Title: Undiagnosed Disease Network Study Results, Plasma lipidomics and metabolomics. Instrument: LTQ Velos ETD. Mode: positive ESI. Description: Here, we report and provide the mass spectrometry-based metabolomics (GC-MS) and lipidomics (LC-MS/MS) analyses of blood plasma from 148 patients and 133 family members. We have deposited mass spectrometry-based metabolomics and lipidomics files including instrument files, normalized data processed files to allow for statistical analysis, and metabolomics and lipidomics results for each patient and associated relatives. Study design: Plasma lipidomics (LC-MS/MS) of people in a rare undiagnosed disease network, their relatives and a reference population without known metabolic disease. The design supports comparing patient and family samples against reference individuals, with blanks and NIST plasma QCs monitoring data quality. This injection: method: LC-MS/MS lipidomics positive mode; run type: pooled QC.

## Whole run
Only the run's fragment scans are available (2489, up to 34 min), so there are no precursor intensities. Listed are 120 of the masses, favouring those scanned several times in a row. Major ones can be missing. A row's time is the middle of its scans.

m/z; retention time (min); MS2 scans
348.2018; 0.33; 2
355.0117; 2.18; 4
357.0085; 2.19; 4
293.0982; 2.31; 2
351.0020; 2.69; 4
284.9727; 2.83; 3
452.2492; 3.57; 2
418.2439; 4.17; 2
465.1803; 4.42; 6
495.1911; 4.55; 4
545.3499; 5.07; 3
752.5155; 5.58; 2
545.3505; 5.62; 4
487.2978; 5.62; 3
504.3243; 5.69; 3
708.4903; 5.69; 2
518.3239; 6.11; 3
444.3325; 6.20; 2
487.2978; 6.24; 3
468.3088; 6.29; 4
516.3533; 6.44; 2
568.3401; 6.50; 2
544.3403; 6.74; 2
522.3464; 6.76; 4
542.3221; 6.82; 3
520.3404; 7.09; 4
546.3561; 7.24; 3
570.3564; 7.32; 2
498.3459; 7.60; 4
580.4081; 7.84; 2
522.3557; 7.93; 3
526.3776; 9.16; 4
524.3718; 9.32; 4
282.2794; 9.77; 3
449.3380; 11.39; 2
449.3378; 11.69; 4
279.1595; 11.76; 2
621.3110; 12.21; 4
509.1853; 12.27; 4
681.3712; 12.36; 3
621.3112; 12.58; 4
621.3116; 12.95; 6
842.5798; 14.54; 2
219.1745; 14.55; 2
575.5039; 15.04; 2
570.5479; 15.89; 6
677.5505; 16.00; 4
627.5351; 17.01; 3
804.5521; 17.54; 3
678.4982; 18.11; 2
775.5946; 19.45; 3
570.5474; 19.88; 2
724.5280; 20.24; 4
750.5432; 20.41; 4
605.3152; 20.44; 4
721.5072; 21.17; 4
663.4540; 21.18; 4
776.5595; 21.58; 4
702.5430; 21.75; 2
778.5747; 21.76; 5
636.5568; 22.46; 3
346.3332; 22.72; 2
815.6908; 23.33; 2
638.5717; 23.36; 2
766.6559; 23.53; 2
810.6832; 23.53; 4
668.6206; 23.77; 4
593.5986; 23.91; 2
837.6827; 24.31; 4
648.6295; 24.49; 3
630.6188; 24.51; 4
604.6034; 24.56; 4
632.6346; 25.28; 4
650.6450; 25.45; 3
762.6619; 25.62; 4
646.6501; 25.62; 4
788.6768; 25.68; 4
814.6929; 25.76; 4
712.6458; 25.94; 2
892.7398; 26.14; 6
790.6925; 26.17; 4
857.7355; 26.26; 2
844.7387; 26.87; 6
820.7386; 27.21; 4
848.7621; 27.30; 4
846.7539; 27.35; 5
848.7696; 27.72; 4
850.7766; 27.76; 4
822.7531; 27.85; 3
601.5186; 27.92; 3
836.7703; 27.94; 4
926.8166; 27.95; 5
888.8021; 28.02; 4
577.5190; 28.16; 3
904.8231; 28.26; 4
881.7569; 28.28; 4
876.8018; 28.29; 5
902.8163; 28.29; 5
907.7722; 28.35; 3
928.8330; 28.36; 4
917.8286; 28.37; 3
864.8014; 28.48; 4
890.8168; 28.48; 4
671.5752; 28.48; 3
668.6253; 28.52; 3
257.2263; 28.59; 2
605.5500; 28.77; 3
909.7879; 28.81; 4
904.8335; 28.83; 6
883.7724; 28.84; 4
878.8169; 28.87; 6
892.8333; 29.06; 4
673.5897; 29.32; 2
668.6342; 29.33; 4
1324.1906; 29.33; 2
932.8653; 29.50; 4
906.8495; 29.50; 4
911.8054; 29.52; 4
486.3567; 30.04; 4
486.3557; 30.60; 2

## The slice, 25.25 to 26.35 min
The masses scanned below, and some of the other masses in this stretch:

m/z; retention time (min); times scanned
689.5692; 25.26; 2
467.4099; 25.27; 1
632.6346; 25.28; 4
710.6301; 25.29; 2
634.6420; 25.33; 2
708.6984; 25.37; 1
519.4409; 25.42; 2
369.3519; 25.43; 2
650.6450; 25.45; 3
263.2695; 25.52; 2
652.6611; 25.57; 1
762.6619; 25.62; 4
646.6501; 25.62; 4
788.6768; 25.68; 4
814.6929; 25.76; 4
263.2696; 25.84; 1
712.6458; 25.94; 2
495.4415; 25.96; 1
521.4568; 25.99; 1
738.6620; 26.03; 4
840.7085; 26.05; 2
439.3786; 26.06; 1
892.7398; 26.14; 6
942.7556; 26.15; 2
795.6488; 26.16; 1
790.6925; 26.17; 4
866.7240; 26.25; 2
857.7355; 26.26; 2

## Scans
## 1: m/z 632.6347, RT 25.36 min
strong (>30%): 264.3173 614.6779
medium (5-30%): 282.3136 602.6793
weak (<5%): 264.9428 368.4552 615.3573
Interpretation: Composition C42H82NO2+; not identified further. This scan alone may not settle the call. Much of the strong signal is not assigned to this ion.

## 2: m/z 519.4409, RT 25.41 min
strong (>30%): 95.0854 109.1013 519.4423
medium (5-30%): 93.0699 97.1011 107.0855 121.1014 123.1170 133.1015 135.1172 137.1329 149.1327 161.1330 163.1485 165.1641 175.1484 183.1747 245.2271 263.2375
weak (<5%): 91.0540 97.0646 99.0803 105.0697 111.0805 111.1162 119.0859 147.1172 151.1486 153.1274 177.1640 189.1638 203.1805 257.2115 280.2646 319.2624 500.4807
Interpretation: Assigned product ions: 109.1013 C8H13+, 95.0854 C7H11+. Composition C33H59O4+; not identified further. (p = 0.94) Likely class: Glycerolipids.

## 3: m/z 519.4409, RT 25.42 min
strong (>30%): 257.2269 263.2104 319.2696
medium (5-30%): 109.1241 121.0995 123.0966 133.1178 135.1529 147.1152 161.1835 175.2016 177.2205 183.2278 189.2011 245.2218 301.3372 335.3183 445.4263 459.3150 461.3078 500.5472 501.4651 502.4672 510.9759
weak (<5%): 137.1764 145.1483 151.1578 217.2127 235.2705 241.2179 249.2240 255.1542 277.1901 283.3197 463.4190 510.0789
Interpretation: Tentative composition C33H59O4+.

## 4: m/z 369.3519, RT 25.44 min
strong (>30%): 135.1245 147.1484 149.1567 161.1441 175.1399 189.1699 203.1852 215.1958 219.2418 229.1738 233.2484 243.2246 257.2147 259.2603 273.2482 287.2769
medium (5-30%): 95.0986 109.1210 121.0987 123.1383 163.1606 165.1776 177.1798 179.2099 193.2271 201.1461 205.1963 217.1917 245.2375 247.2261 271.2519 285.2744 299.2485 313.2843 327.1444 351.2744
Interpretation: Composition C27H45+; not identified further. This scan alone may not settle the call. Much of the strong signal is not assigned to this ion.

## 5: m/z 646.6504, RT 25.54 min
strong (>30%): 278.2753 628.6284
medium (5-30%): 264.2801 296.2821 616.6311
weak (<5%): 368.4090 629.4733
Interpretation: Composition C43H84NO2+; not identified further. This scan alone may not settle the call. Much of the strong signal is not assigned to this ion.

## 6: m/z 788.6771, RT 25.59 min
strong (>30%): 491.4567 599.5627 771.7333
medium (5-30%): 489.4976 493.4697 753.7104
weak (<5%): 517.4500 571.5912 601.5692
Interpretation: Tentative composition C49H90NO6+. Much of the strong signal is not assigned to this ion.

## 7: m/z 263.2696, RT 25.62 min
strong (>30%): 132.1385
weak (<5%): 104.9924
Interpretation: Tentative composition C14H35N2O2+. (p = 0.74)

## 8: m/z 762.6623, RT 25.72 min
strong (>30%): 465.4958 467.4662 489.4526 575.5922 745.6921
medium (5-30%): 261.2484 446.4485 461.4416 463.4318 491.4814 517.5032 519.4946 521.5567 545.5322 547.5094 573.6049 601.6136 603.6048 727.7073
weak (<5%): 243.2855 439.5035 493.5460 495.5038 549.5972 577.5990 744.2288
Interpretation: Tentative composition C47H88NO6+. This scan alone may not settle the call.

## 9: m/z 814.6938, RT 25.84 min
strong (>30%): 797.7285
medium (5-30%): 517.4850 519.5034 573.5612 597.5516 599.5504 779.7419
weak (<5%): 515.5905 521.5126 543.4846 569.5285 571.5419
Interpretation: Tentative composition C51H92NO6+. Much of the strong signal is not assigned to this ion.

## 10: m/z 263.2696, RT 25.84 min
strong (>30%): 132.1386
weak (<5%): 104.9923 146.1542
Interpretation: Tentative composition C14H35N2O2+. (p = 0.74)

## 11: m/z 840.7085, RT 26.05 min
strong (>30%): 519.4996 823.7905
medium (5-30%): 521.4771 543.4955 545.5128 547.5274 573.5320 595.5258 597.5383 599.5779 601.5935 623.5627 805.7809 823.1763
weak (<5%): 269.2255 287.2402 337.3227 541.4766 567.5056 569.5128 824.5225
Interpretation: Fragments: 623.5627 C39H75O5+, 601.5935 C41H77O2+, 599.5779 C41H75O2+, 545.5128 C33H69O5+. Tentative composition C53H94NO6+.

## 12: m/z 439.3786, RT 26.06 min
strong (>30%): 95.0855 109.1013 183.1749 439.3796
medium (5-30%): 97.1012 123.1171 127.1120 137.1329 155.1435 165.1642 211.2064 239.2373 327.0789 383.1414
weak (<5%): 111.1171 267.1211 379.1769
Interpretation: Fragment formulas: 183.1749 C12H23O+, 127.1120 C8H15O+, 123.1171 C9H15+, 109.1013 C8H13+, 97.1012 C7H13+, 95.0855 C7H11+. Tentative composition C27H51O4+. (p = 0.80) Likely class: Glycerolipids.

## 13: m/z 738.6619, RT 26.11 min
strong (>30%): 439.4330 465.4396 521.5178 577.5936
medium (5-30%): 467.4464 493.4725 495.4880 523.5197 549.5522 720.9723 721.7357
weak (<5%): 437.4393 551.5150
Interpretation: Composition C45H88NO6+; not identified further. This scan alone may not settle the call.

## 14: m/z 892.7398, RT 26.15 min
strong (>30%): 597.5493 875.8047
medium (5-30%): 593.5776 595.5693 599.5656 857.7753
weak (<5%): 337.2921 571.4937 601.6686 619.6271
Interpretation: Tentative composition C57H98NO6+. Much of the strong signal is not assigned to this ion.

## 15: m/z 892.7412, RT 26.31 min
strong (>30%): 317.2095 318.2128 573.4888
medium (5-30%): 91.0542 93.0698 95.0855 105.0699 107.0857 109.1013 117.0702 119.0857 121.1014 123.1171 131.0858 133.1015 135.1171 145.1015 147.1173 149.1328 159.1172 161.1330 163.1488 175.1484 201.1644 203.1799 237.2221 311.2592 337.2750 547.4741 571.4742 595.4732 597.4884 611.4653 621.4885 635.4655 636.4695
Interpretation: Fragment formulas: 573.4888 C37H65O4+, 95.0855 C7H11+. Composition C57H98NO6+; not identified further. (p = 0.91) Likely class: Glycerolipids.

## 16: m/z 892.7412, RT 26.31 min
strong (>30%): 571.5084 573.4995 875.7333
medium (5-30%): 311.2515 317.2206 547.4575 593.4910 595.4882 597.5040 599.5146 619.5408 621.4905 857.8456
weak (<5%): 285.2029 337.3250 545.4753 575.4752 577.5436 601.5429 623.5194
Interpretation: Tentative composition C57H98NO6+. This scan alone may not settle the call.

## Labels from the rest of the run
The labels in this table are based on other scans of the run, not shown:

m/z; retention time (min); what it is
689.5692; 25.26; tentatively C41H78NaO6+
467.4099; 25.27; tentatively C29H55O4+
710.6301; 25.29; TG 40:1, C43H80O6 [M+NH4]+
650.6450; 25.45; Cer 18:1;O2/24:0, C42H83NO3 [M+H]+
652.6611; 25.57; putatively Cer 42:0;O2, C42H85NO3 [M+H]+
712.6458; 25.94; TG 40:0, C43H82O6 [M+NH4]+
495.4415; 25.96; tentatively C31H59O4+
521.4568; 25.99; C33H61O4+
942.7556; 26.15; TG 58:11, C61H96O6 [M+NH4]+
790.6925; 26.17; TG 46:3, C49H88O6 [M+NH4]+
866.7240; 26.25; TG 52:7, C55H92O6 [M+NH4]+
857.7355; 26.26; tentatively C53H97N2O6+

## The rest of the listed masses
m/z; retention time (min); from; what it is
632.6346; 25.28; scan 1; probably C42H82NO2+ (the spectrum may be mixed)
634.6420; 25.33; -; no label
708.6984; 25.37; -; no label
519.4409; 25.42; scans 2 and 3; C33H59O4+
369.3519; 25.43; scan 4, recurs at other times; probably C27H45+ (the spectrum may be mixed) (perhaps background, or a peak's tail)
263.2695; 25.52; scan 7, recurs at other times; tentatively C14H35N2O2+ (perhaps background, or a peak's tail)
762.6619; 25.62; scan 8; tentatively C47H88NO6+
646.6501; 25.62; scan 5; probably C43H84NO2+ (the spectrum may be mixed)
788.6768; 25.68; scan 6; tentatively C49H90NO6+ (the spectrum may be mixed)
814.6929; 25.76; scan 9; tentatively C51H92NO6+ (the spectrum may be mixed)
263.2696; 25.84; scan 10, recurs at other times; tentatively C14H35N2O2+ (perhaps background, or a peak's tail)
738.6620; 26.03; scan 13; probably C45H88NO6+
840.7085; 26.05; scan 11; tentatively C53H94NO6+
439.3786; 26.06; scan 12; tentatively C27H51O4+
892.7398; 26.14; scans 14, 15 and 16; tentatively C57H98NO6+ (the spectrum may be mixed)
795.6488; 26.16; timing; probably [M+Na]+ of the molecule that gives 790.6925 (TG 46:3)

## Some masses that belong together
- At 26.17 min, 2 masses probably come from one molecule, TG 46:3 (C49H88O6): 790.6925 [M+NH4]+ and 795.6488 [M+Na]+.